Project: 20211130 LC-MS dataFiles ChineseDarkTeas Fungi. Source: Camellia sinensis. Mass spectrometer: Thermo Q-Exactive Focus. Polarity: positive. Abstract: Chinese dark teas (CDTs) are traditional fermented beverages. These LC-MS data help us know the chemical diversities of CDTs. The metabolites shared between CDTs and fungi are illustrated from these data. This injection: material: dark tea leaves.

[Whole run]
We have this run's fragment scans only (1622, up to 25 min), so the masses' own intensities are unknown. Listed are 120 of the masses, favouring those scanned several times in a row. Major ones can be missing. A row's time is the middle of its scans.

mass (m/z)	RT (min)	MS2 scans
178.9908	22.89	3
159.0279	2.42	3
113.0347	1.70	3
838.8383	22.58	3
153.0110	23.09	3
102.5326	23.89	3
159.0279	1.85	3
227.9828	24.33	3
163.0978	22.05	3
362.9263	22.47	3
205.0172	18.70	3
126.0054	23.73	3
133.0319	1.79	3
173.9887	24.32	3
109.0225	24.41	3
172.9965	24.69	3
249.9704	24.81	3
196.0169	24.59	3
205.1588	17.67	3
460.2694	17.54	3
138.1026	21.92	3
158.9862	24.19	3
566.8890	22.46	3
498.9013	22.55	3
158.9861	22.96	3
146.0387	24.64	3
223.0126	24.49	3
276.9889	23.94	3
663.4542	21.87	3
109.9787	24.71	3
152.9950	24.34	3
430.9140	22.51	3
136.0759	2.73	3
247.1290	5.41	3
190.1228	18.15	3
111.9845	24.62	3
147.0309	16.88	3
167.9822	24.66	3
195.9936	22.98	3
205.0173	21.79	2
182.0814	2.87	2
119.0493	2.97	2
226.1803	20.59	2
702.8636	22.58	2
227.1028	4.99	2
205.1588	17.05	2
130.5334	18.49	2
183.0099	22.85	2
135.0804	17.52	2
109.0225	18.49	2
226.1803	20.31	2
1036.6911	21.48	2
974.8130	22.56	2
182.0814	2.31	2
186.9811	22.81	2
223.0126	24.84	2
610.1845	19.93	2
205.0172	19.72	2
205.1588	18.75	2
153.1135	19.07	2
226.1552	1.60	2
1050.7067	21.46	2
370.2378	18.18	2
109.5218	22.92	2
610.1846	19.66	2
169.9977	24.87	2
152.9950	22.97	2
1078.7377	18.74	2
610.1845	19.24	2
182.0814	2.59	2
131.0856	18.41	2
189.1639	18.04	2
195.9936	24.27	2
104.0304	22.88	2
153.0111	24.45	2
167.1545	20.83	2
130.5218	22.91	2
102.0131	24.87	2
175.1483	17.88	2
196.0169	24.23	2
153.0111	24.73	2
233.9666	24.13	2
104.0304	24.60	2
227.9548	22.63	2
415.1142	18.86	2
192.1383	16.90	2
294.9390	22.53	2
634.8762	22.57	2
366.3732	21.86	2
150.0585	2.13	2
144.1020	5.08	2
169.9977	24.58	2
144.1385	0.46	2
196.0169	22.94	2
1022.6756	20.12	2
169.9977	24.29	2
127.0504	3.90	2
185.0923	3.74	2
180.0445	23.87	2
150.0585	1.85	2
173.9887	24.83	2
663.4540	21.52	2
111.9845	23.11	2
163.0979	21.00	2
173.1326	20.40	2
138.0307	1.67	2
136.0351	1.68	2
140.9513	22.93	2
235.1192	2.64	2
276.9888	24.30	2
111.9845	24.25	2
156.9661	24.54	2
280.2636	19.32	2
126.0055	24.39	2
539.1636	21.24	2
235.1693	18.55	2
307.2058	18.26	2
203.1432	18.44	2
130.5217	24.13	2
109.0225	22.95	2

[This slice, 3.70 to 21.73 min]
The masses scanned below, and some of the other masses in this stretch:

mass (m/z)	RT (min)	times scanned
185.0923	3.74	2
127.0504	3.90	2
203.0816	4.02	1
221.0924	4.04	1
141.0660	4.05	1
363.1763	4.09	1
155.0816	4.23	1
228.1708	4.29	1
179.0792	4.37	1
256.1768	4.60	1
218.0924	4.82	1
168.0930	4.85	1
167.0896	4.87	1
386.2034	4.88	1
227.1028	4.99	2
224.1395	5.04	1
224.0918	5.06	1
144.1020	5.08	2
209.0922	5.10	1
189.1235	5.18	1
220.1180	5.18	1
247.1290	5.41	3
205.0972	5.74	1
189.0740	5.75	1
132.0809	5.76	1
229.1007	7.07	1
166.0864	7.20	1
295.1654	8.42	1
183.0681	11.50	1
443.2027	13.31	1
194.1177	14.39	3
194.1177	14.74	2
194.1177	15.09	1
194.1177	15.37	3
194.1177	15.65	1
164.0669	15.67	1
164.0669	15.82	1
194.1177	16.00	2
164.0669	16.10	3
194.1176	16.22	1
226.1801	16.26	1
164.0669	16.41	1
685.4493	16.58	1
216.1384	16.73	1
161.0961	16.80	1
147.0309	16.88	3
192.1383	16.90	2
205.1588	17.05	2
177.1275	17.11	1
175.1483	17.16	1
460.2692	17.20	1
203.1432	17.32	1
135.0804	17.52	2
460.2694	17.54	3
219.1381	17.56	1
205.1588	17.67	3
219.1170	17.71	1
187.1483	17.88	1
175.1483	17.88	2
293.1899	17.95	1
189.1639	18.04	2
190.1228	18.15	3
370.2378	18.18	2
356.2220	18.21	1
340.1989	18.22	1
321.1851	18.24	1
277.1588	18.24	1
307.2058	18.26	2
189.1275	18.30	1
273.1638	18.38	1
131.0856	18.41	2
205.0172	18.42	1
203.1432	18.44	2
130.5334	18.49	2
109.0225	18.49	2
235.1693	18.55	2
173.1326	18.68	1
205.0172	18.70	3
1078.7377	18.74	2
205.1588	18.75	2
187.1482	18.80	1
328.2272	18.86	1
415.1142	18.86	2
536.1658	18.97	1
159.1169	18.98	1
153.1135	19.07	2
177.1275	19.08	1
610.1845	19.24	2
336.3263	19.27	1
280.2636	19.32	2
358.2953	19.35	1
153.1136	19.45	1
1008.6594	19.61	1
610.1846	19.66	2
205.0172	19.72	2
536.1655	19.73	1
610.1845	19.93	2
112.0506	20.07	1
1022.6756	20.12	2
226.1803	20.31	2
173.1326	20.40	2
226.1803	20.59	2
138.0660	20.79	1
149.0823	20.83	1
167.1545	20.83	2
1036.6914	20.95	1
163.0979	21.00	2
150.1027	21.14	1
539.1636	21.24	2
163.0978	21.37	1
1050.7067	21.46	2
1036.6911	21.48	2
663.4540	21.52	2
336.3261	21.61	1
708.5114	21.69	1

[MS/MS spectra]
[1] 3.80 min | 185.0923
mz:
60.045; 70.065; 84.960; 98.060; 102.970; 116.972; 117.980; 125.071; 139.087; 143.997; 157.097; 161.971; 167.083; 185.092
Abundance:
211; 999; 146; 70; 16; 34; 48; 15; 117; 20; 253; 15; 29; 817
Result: Composition C8H13N2O3+; not identified further. Likely class: Carboxylic acids and derivatives.
Chance of each structure for C8H12N2O3 [M+H]+: O=C1NC(CO)C(=O)N2CCCC12 (0.47); something else (0.53)
Fragment ions: 60.045 C2H6NO+ (C6H7NO2 lost); 70.065 C4H8N+ (C4H5NO3 lost); 98.060 C5H8NO+ (C3H5NO2 lost); 139.087 C7H11N2O+ (CH2O2 lost); 157.097 C7H13N2O2+ (CO lost); 185.092 precursor

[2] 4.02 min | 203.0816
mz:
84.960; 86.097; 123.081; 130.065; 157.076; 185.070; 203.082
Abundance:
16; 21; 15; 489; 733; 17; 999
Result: Composition C11H11N2O2+; not identified further.
Fragment ions: 130.065 C9H8N+ (C2H3NO2 lost); 157.076 C10H9N2+ (CH2O2 lost); 203.082 precursor

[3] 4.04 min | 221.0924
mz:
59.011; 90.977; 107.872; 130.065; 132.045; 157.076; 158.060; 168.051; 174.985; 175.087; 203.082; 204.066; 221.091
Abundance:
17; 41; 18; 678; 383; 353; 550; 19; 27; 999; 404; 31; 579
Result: Ion C11H13N2O3+, likely [M+H]+ of C11H12N2O3; structure open.
Chance of each structure for C11H12N2O3 [M+H]+: Oxindolylalanine, NC(CC1C(=O)Nc2ccccc21)C(=O)O (0.37); O=C(O)C1CC2c3ccccc3NOC2N1 (0.04); 2-(3-amino-2-oxo-3,4-dihydro-1H-quinolin-4-yl)acetic acid, NC1C(=O)Nc2ccccc2C1CC(=O)O (0.04); O=C(O)C1CC2(O)c3ccccc3NC2N1 (0.03); something else (0.52)
Fragment ions: 130.065 C9H8N+ (C2H5NO3 lost); 132.045 C8H6NO+ (C3H7NO2 lost); 157.076 C10H9N2+ (CH2O2 + H2O lost); 158.060 C10H8NO+ (CH5NO2 lost); 175.087 C10H11N2O+ (CH2O2 lost); 203.082 C11H11N2O2+ (H2O lost); 221.091 precursor

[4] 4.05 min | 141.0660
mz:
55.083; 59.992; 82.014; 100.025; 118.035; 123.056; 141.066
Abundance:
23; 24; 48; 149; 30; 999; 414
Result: Ion C6H9N2O2+, likely [M+H]+ of C6H8N2O2; structure open.
Fragment ions: 123.056 C6H7N2O+ (H2O lost); 141.066 precursor

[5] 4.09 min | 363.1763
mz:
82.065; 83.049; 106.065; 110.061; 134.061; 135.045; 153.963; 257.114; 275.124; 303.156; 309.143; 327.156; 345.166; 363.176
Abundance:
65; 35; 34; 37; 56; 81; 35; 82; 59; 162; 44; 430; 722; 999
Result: Level 4: C15H26N2O8 | [M+H]+.
Fragment ions: 82.065 C5H8N+; 83.049 C5H7O+; 106.065 C7H8N+; 110.061 C6H8NO+; 134.061 C8H8NO+; 135.045 C8H7O2+; 257.114 C11H17N2O5+ (C4H10O3 lost); 275.124 C11H19N2O6+ (C4H8O2 lost); 303.156 C13H23N2O6+ (C2H4O2 lost); 327.156 C15H23N2O6+ (2 H2O lost); 345.166 C15H25N2O7+ (H2O lost); 363.176 precursor

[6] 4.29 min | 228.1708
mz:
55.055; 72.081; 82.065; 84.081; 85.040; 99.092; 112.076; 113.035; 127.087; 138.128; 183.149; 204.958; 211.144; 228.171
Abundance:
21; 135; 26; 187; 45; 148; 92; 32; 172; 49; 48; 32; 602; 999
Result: Composition C11H22N3O2+; not identified further. Likely class: Carboxylic acids and derivatives.
Chance of each structure for C11H21N3O2 [M+H]+: 3-(4-aminobutyl)-6-propan-2-ylpiperazine-2,5-dione, CC(C)C1NC(=O)C(CCCCN)NC1=O (in silico) (0.10); something else (0.90)
Fragment ions: 72.081 C4H10N+ (C7H12N2O2 lost); 82.065 C5H8N+ (C6H14N2O2 lost); 84.081 C5H10N+ (C6H12N2O2 lost); 85.040 C3H5N2O+ (C8H17NO lost); 99.092 C5H11N2+ (C6H11NO2 lost); 112.076 C6H10NO+ (C5H12N2O lost); 113.035 C4H5N2O2+ (C7H17N lost); 127.087 C6H11N2O+ (C5H11NO lost); 138.128 C9H16N+ (C2H6N2O2 lost); 183.149 C10H19N2O+ (CH3NO lost); 211.144 C11H19N2O2+ (NH3 lost); 228.171 precursor

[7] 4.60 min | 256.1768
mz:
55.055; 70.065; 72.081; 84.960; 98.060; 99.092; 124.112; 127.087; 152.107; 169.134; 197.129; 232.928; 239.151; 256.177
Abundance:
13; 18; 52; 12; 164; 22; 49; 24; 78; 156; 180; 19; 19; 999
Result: Ion C11H22N5O2+, likely [M+H]+ of C11H21N5O2; structure open. Likely class: Carboxylic acids and derivatives.
Chance of each structure for C11H21N5O2 [M+H]+: CC(C)C1NC(=O)C(CCCNC(=N)N)NC1=O (in silico) (0.20); something else (0.80)
Fragment ions: 55.055 C4H7+; 70.065 C4H8N+ (C7H14N4O2 lost); 72.081 C4H10N+ (C7H12N4O2 lost); 98.060 C5H8NO+ (C6H14N4O lost); 99.092 C5H11N2+ (C6H11N3O2 lost); 124.112 C8H14N+ (C3H8N4O2 lost); 127.087 C6H11N2O+ (C5H11N3O lost); 152.107 C9H14NO+ (C2H8N4O lost); 169.134 C9H17N2O+ (C2H5N3O lost); 197.129 C10H17N2O2+ (CH5N3 lost); 239.151 C11H19N4O2+ (NH3 lost); 256.177 precursor

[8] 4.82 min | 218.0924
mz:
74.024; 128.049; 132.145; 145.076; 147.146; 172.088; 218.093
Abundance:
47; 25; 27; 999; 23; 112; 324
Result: Ion C11H12N3O2+, likely [M+H]+ of C11H11N3O2; structure open.
Chance of each structure for C11H11N3O2 [M+H]+: O=C(O)C1Cc2c([nH]c3ncccc23)CN1 (0.13); 2-amino-3-quinoxalin-2-ylpropanoic acid, NC(Cc1cnc2ccccc2n1)C(=O)O (0.04); something else (0.83)
Fragment ions: 74.024 C2H4NO2+ (C9H8N2 lost); 145.076 C9H9N2+ (C2H3NO2 lost); 172.088 C10H10N3+ (CH2O2 lost); 218.093 precursor

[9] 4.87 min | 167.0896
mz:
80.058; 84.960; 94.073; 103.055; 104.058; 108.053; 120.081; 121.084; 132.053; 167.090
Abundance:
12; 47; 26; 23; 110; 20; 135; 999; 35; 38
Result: Mass differences fit CH2O2 to 121.084.

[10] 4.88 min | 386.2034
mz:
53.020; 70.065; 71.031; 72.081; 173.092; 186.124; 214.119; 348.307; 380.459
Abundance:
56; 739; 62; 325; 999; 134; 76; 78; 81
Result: Ion C16H28N5O6+, likely [M+H]+ of C16H27N5O6; structure open.
Chance of each structure for C16H27N5O6 [M+H]+: CC(C)C(NC(=O)C(N)CC(N)=O)C(=O)N1CCCC1C(=O)NCC(=O)O (in silico) (0.22); something else (0.78)
Fragment ions: 70.065 C4H8N+; 72.081 C4H10N+; 173.092 C7H13N2O3+; 186.124 C8H16N3O2+; 214.119 C9H16N3O3+ (C7H12N2O3 lost)

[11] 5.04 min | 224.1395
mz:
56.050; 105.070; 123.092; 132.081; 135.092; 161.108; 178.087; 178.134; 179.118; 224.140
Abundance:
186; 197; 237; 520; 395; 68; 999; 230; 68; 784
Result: Ion C11H18N3O2+, likely [M+H]+ of C11H17N3O2; structure open. Likely class: Carboxylic acids and derivatives.
Fragment ions: 56.050 C3H6N+ (C8H12N2O2 lost); 105.070 C8H9+ (C3H9N3O2 lost); 123.092 C7H11N2+ (C4H7NO2 lost); 132.081 C9H10N+ (C2H8N2O2 lost); 135.092 C8H11N2+ (C3H7NO2 lost); 161.108 C10H13N2+ (CH5NO2 lost); 178.087 C10H12NO2+ (CH6N2 lost); 178.134 C10H16N3+ (CH2O2 lost); 179.118 C10H15N2O+ (CH3NO lost); 224.140 precursor

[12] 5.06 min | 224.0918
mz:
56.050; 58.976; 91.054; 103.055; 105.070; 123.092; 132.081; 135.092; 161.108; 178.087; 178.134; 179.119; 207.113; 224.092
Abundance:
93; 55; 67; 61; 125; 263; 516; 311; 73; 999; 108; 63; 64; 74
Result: Ion C11H14NO4+, likely [M+H]+ of C11H13NO4; structure open. Likely class: Carboxylic acids and derivatives.
Chance of each structure for C11H13NO4 [M+H]+: 2-(carboxymethylamino)-3-phenylpropanoic acid, O=C(O)CNC(Cc1ccccc1)C(=O)O (0.49); something else (0.51)
Fragment ions: 56.050 C3H6N+ (C8H8O4 lost); 91.054 C7H7+ (C4H7NO4 lost); 103.055 C8H7+ (C3H7NO4 lost); 105.070 C8H9+ (C3H5NO4 lost); 132.081 C9H10N+ (C2H4O4 lost); 178.087 C10H12NO2+ (CH2O2 lost); 224.092 precursor

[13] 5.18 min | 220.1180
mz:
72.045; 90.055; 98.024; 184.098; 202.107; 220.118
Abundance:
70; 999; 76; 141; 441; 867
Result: [M+H]+ of C9H17NO5, probably pantothenic acid, CC(C)(CO)C(O)C(=O)NCCC(=O)O.
Chance of each structure for C9H17NO5 [M+H]+: pantothenic acid, CC(C)(CO)C(O)C(=O)NCCC(=O)O (0.90); something else (0.10)
Fragment ions: 72.045 C3H6NO+ (C6H12O4 lost); 90.055 C3H8NO2+ (C6H10O3 lost); 98.024 C4H4NO2+; 184.098 C9H14NO3+ (2 H2O lost); 202.107 C9H16NO4+ (H2O lost); 220.118 precursor

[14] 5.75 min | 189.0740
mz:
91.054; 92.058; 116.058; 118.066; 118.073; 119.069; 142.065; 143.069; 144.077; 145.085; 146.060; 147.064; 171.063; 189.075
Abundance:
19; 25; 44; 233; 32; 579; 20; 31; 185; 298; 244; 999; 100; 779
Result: Likely siloxane background ion.

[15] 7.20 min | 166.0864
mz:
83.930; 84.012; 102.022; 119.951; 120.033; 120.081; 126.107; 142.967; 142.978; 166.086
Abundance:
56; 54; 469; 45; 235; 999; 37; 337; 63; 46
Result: Ion formula probably C9H12NO2+. This spectrum alone may not be enough to confirm it. Much of the strong signal is not assigned to this ion.

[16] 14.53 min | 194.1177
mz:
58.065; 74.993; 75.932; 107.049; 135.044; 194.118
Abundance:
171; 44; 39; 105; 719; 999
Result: Ion C11H16NO2+, likely [M]+ of C11H16NO2; structure open.
Chance of each structure for C11H16NO2 [M]+: (4-carboxyphenyl)methyl-trimethylazanium, C[N+](C)(C)Cc1ccc(C(=O)O)cc1 (0.52); (3-carboxyphenyl)methyl-trimethylazanium, C[N+](C)(C)Cc1cccc(C(=O)O)c1 (0.06); something else (0.42)
Fragment ions: 58.065 C3H8N+ (C8H8O2 lost); 107.049 C7H7O+ (C4H9NO lost); 135.044 C8H7O2+ (C3H9N lost); 194.118 precursor

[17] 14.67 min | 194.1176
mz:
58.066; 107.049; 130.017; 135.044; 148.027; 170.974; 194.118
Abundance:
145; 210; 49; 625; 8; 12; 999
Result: Ion C11H16NO2+, likely [M]+ of C11H16NO2; structure open.
Chance of each structure for C11H16NO2 [M]+: (4-carboxyphenyl)methyl-trimethylazanium, C[N+](C)(C)Cc1ccc(C(=O)O)cc1 (0.52); (3-carboxyphenyl)methyl-trimethylazanium, C[N+](C)(C)Cc1cccc(C(=O)O)c1 (0.06); something else (0.42)
Fragment ions: 58.066 C3H8N+ (C8H8O2 lost); 107.049 C7H7O+ (C4H9NO lost); 135.044 C8H7O2+ (C3H9N lost); 194.118 precursor

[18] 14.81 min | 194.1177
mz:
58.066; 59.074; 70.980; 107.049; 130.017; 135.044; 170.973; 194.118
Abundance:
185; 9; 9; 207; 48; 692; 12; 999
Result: Ion C11H16NO2+, likely [M]+ of C11H16NO2; structure open.
Chance of each structure for C11H16NO2 [M]+: (4-carboxyphenyl)methyl-trimethylazanium, C[N+](C)(C)Cc1ccc(C(=O)O)cc1 (0.52); (3-carboxyphenyl)methyl-trimethylazanium, C[N+](C)(C)Cc1cccc(C(=O)O)c1 (0.06); something else (0.42)
Fragment ions: 58.066 C3H8N+ (C8H8O2 lost); 107.049 C7H7O+ (C4H9NO lost); 135.044 C8H7O2+ (C3H9N lost); 194.118 precursor

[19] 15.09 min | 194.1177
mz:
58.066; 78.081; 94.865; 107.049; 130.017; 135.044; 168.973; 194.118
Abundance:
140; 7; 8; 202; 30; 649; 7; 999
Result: Ion C11H16NO2+, likely [M]+ of C11H16NO2; structure open.
Chance of each structure for C11H16NO2 [M]+: (4-carboxyphenyl)methyl-trimethylazanium, C[N+](C)(C)Cc1ccc(C(=O)O)cc1 (0.52); (3-carboxyphenyl)methyl-trimethylazanium, C[N+](C)(C)Cc1cccc(C(=O)O)c1 (0.06); something else (0.42)
Fragment ions: 58.066 C3H8N+ (C8H8O2 lost); 107.049 C7H7O+ (C4H9NO lost); 135.044 C8H7O2+ (C3H9N lost); 194.118 precursor

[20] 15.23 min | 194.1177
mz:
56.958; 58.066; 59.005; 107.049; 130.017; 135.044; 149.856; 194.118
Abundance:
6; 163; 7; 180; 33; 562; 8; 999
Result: Ion C11H16NO2+, likely [M]+ of C11H16NO2; structure open.
Chance of each structure for C11H16NO2 [M]+: (4-carboxyphenyl)methyl-trimethylazanium, C[N+](C)(C)Cc1ccc(C(=O)O)cc1 (0.52); (3-carboxyphenyl)methyl-trimethylazanium, C[N+](C)(C)Cc1cccc(C(=O)O)c1 (0.06); something else (0.42)
Fragment ions: 58.066 C3H8N+ (C8H8O2 lost); 107.049 C7H7O+ (C4H9NO lost); 135.044 C8H7O2+ (C3H9N lost); 194.118 precursor

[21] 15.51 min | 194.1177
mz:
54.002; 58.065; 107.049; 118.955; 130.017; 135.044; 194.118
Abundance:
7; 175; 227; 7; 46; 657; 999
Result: Ion C11H16NO2+, likely [M]+ of C11H16NO2; structure open.
Chance of each structure for C11H16NO2 [M]+: (4-carboxyphenyl)methyl-trimethylazanium, C[N+](C)(C)Cc1ccc(C(=O)O)cc1 (0.52); (3-carboxyphenyl)methyl-trimethylazanium, C[N+](C)(C)Cc1cccc(C(=O)O)c1 (0.06); something else (0.42)
Fragment ions: 58.065 C3H8N+ (C8H8O2 lost); 107.049 C7H7O+ (C4H9NO lost); 135.044 C8H7O2+ (C3H9N lost); 194.118 precursor

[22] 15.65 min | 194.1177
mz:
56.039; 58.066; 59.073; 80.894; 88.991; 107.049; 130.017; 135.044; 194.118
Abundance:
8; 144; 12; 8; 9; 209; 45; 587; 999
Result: Ion C11H16NO2+, likely [M]+ of C11H16NO2; structure open.
Chance of each structure for C11H16NO2 [M]+: (4-carboxyphenyl)methyl-trimethylazanium, C[N+](C)(C)Cc1ccc(C(=O)O)cc1 (0.52); (3-carboxyphenyl)methyl-trimethylazanium, C[N+](C)(C)Cc1cccc(C(=O)O)c1 (0.06); something else (0.42)
Fragment ions: 58.066 C3H8N+ (C8H8O2 lost); 107.049 C7H7O+ (C4H9NO lost); 135.044 C8H7O2+ (C3H9N lost); 194.118 precursor

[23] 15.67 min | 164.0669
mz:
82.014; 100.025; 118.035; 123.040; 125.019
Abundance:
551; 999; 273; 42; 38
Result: Reads as magnesium adduct ion (MgC6H10N3O+).

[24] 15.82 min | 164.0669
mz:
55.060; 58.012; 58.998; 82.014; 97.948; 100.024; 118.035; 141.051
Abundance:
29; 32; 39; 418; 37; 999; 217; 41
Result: Reads as magnesium adduct ion (MgC6H10N3O+).

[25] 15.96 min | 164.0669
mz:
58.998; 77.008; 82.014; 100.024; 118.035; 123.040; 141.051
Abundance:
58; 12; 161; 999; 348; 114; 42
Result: Reads as magnesium adduct ion (MgC6H10N3O+).

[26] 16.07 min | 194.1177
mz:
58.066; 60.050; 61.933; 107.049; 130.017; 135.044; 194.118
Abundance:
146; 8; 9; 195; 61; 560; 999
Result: Ion C11H16NO2+, likely [M]+ of C11H16NO2; structure open.
Chance of each structure for C11H16NO2 [M]+: (4-carboxyphenyl)methyl-trimethylazanium, C[N+](C)(C)Cc1ccc(C(=O)O)cc1 (0.52); (3-carboxyphenyl)methyl-trimethylazanium, C[N+](C)(C)Cc1cccc(C(=O)O)c1 (0.06); something else (0.42)
Fragment ions: 58.066 C3H8N+ (C8H8O2 lost); 107.049 C7H7O+ (C4H9NO lost); 135.044 C8H7O2+ (C3H9N lost); 194.118 precursor

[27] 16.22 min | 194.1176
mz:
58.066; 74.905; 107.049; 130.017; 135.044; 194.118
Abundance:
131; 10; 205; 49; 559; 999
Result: Ion C11H16NO2+, likely [M]+ of C11H16NO2; structure open.
Chance of each structure for C11H16NO2 [M]+: (4-carboxyphenyl)methyl-trimethylazanium, C[N+](C)(C)Cc1ccc(C(=O)O)cc1 (0.52); (3-carboxyphenyl)methyl-trimethylazanium, C[N+](C)(C)Cc1cccc(C(=O)O)c1 (0.06); something else (0.42)
Fragment ions: 58.066 C3H8N+ (C8H8O2 lost); 107.049 C7H7O+ (C4H9NO lost); 135.044 C8H7O2+ (C3H9N lost); 194.118 precursor

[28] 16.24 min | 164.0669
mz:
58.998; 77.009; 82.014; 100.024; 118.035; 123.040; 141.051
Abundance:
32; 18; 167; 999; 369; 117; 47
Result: Reads as magnesium adduct ion (MgC6H10N3O+).

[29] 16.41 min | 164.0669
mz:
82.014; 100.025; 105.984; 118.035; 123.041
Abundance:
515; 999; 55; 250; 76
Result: Reads as magnesium adduct ion (MgC6H10N3O+).

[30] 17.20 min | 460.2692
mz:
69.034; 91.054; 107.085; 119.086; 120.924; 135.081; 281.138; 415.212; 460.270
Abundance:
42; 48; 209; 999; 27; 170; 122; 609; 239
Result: Mass differences fit C2H7N to 415.212. Candidate ion formulas, none certain: C26H38NO6+ 0.74. Under C26H38NO6+: fragment formulas: 415.212 C24H31O6+, 135.081 C9H11O+, 119.086 C9H11+, 107.085 C8H11+, 91.054 C7H7+, 69.034 C4H5O+.

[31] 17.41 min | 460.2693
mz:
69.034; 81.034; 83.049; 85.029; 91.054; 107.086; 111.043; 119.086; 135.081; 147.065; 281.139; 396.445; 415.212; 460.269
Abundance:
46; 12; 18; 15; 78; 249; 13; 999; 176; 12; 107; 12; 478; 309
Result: Ion formula probably C26H38NO6+. This scan alone may not settle the call.
Fragment ions: 69.034 C4H5O+; 91.054 C7H7+; 107.086 C8H11+; 119.086 C9H11+; 135.081 C9H11O+; 281.139 C15H21O5+ (C11H17NO lost); 415.212 C24H31O6+ (C2H7N lost); 460.269 precursor

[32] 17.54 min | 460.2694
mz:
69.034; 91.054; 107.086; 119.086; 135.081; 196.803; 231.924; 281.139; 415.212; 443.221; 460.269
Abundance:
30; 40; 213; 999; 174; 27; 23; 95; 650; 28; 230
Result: Ion formula probably C26H38NO6+. This scan alone may not settle the call.
Fragment ions: 91.054 C7H7+; 107.086 C8H11+; 119.086 C9H11+; 135.081 C9H11O+; 281.139 C15H21O5+ (C11H17NO lost); 415.212 C24H31O6+ (C2H7N lost); 460.269 precursor

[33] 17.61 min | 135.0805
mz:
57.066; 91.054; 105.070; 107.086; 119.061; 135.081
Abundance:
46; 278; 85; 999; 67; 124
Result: Ion C9H11O+, likely [M+H]+ of C9H10O; structure open.
Chance of each structure for C9H10O [M+H]+: 3,4-Dimethylbenzaldehyde, Cc1ccc(C=O)cc1C (0.15); 2,4-Dimethylbenzaldehyde, Cc1ccc(C=O)c(C)c1 (0.07); 3,5-Dimethylbenzaldehyde, Cc1cc(C)cc(C=O)c1 (0.04); something else (0.74)
Fragment ions: 91.054 C7H7+ (C2H4O lost); 105.070 C8H9+ (CH2O lost); 107.086 C8H11+ (CO lost); 135.081 precursor

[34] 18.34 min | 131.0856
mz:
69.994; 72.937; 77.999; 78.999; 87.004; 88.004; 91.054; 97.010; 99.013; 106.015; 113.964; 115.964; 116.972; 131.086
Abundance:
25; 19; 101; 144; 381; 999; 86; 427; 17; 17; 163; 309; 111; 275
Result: Ion formula probably C10H11+. Much of the strong signal is not assigned to this ion.

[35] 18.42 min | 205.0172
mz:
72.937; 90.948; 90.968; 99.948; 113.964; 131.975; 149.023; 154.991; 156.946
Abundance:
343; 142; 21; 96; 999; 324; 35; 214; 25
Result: Likely inorganic or metal-containing ion.

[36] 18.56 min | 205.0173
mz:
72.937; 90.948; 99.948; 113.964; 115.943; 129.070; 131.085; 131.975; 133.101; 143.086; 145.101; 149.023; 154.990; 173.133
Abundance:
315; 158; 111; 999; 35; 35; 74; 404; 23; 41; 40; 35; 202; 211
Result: Likely inorganic or metal-containing ion.

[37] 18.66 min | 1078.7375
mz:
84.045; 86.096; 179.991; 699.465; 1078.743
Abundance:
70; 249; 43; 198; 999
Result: Ion C56H100N7O13+, likely [M+H]+ of C56H99N7O13; structure open. This scan alone may not settle the call.
Chance of each structure for C56H99N7O13 [M+H]+: pumilacidin C, CCC(C)C1NC(=O)C(CC(C)C)NC(=O)C(CC(=O)O)NC(=O)C(CC(C)C)NC(=O)C(CC(C)C)NC(=O)C(CC(C)C)NC(=O)C(CCC(=O)O)NC(=O)CC(CCCCCCCCCCCC(C)C)OC1=O (0.29); CCC(C)C1NC(=O)C(CC(C)C)NC(=O)C(CC(C)C)NC(=O)C(CCC(=O)O)NC(=O)CC(CCCCCCCCCCCC(C)C)OC(=O)C(C(C)CC)NC(=O)C(CC(C)C)NC(=O)C(CC(=O)O)NC1=O (in silico) (0.03); something else (0.68)
Fragment ions: 84.045 C4H6NO+; 86.096 C5H12N+; 1078.743 precursor

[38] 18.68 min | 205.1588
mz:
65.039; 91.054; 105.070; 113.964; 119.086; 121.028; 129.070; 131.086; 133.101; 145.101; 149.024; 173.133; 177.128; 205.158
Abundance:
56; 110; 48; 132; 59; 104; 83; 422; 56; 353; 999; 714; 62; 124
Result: Composition C14H21O+; not identified further. This scan alone may not settle the call.
Fragment ions: 65.039 C5H5+ (C9H16O lost); 91.054 C7H7+ (C7H14O lost); 105.070 C8H9+ (C6H12O lost); 119.086 C9H11+ (C5H10O lost); 131.086 C10H11+ (C4H10O lost); 133.101 C10H13+ (C4H8O lost); 145.101 C11H13+ (C3H8O lost); 173.133 C13H17+ (CH4O lost); 177.128 C12H17O+ (C2H4 lost); 205.158 precursor

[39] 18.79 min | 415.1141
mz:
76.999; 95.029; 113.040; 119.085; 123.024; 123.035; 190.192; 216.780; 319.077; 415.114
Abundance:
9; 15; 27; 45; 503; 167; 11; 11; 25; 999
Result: Ion C26H17F2O3+, likely [M+H]+ of C26H16F2O3; structure open. Likely class: Benzene and substituted derivatives.
Chance of each structure for C26H16F2O3 [M+H]+: O=C(c1ccc(F)cc1)c1ccc(Oc2ccc(C(=O)c3ccc(F)cc3)cc2)cc1 (0.49); O=C(c1ccc(Oc2ccc(C(=O)c3cccc(F)c3)cc2)cc1)c1cccc(F)c1 (0.05); something else (0.46)

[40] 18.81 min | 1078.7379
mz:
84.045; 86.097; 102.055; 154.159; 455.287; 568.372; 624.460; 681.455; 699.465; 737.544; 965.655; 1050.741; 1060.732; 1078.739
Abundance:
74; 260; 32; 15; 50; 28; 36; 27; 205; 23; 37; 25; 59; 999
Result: [M+H]+ of C56H99N7O13; a weak lead is pumilacidin C, CCC(C)C1NC(=O)C(CC(C)C)NC(=O)C(CC(=O)O)NC(=O)C(CC(C)C)NC(=O)C(CC(C)C)NC(=O)C(CC(C)C)NC(=O)C(CCC(=O)O)NC(=O)CC(CCCCCCCCCCCC(C)C)OC1=O or something close to it. Likely class: Peptidomimetics.
Chance of each structure for C56H99N7O13 [M+H]+: pumilacidin C, CCC(C)C1NC(=O)C(CC(C)C)NC(=O)C(CC(=O)O)NC(=O)C(CC(C)C)NC(=O)C(CC(C)C)NC(=O)C(CC(C)C)NC(=O)C(CCC(=O)O)NC(=O)CC(CCCCCCCCCCCC(C)C)OC1=O (0.36); CCC(C)C1NC(=O)C(CC(C)C)NC(=O)C(CC(C)C)NC(=O)C(CCC(=O)O)NC(=O)CC(CCCCCCCCCCCC(C)C)OC(=O)C(C(C)CC)NC(=O)C(CC(C)C)NC(=O)C(CC(=O)O)NC1=O (in silico) (0.03); something else (0.61)
Fragment ions: 84.045 C4H6NO+; 86.097 C5H12N+; 102.055 C4H8NO2+; 154.159 C10H20N+; 965.655 C50H89N6O12+ (C6H11NO lost); 1078.739 precursor

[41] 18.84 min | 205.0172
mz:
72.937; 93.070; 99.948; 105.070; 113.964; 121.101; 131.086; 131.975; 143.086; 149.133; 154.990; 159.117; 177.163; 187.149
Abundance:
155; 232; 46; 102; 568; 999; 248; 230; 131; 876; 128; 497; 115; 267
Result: Likely inorganic or metal-containing ion. This scan alone may not settle the call.

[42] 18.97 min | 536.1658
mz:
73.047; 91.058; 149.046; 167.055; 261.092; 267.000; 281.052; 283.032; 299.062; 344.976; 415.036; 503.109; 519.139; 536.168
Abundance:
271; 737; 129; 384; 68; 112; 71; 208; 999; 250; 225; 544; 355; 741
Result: Likely siloxane background ion.

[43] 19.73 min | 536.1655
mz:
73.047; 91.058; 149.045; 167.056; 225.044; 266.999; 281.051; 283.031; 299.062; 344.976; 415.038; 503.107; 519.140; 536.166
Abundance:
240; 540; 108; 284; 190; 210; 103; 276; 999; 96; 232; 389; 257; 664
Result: Mass differences fit NH3 to 519.140. Small ions: 149.045 C5H9O5+.

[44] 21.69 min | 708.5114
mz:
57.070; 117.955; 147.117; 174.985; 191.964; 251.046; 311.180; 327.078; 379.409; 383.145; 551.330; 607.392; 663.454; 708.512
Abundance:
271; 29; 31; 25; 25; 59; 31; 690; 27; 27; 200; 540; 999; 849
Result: Mass differences fit C2H7N to 663.454. Small ions: 57.070 C4H9+.

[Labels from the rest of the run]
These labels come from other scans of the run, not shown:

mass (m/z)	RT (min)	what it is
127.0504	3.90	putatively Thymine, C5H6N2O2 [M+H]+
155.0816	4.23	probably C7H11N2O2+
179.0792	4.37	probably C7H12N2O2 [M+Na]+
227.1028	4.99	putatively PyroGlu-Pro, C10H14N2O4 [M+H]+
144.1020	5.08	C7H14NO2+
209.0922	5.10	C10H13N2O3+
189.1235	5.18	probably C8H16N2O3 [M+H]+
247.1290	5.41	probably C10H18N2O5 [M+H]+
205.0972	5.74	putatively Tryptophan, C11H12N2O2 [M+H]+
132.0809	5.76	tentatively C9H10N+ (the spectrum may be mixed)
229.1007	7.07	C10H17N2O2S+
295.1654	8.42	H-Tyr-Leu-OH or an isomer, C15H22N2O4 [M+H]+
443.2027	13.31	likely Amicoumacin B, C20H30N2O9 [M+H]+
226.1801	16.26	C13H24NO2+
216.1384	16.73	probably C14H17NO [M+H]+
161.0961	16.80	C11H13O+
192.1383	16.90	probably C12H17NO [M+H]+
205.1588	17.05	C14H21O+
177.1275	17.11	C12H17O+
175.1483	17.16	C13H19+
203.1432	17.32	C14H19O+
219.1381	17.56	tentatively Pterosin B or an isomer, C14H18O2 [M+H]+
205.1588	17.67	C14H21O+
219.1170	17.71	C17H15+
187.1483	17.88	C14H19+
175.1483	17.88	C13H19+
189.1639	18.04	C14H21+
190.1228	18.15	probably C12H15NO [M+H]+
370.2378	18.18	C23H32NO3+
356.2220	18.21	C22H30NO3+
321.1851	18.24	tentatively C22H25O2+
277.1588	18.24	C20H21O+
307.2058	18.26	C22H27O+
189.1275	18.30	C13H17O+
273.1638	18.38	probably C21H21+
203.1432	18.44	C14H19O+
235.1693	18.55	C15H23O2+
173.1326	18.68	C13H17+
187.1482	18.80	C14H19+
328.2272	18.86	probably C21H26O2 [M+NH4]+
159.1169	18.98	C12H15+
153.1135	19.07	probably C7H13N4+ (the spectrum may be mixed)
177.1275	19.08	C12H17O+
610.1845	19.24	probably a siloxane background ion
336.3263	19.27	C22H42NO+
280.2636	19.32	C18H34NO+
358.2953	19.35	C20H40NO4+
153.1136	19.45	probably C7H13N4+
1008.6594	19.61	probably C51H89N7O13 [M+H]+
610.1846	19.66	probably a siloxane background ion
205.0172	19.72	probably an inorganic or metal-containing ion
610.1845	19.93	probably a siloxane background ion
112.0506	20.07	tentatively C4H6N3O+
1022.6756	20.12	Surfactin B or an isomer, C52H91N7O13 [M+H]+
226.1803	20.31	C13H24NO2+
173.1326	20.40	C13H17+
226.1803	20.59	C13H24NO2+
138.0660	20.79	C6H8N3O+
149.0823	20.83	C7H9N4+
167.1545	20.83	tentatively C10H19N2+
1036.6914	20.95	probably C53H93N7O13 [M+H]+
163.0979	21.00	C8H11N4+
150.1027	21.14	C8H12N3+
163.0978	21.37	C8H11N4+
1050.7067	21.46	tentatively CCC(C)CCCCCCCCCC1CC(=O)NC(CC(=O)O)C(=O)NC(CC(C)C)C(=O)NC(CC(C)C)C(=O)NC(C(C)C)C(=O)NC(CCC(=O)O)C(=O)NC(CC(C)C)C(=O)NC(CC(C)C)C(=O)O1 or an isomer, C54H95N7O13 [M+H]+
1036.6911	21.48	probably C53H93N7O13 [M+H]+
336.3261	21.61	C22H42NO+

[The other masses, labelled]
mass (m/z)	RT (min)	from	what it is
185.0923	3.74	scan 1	C8H13N2O3+
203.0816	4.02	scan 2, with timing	probably [M+H-H2O]+ of the molecule that gives 221.0924 (C11H12N2O3)
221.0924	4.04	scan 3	probably C11H12N2O3 [M+H]+
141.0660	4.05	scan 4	probably C6H8N2O2 [M+H]+
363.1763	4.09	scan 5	probably C15H26N2O8 [M+H]+
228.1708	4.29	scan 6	C11H22N3O2+
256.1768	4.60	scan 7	probably C11H21N5O2 [M+H]+
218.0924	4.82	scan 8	probably C11H11N3O2 [M+H]+
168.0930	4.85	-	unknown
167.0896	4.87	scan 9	unknown
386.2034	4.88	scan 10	probably C16H27N5O6 [M+H]+
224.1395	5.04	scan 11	probably C11H17N3O2 [M+H]+
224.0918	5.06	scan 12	probably C11H13NO4 [M+H]+
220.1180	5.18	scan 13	likely pantothenic acid, C9H17NO5 [M+H]+
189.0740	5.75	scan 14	probably a siloxane background ion
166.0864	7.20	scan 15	tentatively C9H12NO2+ (the spectrum may be mixed)
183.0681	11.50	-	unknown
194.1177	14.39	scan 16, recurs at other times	probably C11H16NO2 [M]+ (perhaps background, or a peak's tail)
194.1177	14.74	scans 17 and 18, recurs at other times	probably C11H16NO2 [M]+ (perhaps background, or a peak's tail)
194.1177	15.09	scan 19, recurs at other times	probably C11H16NO2 [M]+ (perhaps background, or a peak's tail)
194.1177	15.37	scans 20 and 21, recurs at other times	probably C11H16NO2 [M]+ (perhaps background, or a peak's tail)
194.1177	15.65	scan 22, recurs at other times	probably C11H16NO2 [M]+ (perhaps background, or a peak's tail)
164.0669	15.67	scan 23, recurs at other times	probably a magnesium adduct ion (perhaps background, or a peak's tail)
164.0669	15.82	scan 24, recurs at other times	probably a magnesium adduct ion (perhaps background, or a peak's tail)
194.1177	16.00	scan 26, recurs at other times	probably C11H16NO2 [M]+ (perhaps background, or a peak's tail)
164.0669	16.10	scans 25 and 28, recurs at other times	probably a magnesium adduct ion (perhaps background, or a peak's tail)
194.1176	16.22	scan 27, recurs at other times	probably C11H16NO2 [M]+ (perhaps background, or a peak's tail)
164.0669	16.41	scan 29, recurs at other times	probably a magnesium adduct ion (perhaps background, or a peak's tail)
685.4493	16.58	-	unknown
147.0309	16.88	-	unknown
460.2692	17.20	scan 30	unknown
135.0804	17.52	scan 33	probably C9H10O [M+H]+
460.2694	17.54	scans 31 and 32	tentatively C26H38NO6+
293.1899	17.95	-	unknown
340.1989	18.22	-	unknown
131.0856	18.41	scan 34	tentatively C10H11+ (the spectrum may be mixed)
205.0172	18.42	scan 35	probably an inorganic or metal-containing ion
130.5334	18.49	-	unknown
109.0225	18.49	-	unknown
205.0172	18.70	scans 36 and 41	probably an inorganic or metal-containing ion
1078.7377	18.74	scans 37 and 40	tentatively pumilacidin C or an isomer, C56H99N7O13 [M+H]+
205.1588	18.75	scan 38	probably C14H21O+
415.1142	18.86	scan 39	probably C26H16F2O3 [M+H]+
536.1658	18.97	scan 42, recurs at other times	probably a siloxane background ion (perhaps background, or a peak's tail)
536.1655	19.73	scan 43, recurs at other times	unknown (perhaps background, or a peak's tail)
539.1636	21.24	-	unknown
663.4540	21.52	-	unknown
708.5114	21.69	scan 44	unknown

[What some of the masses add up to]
- At 4.04 min, 2 masses probably come from one molecule, C11H12N2O3: 221.0924 [M+H]+ and 203.0816 [M+H-H2O]+.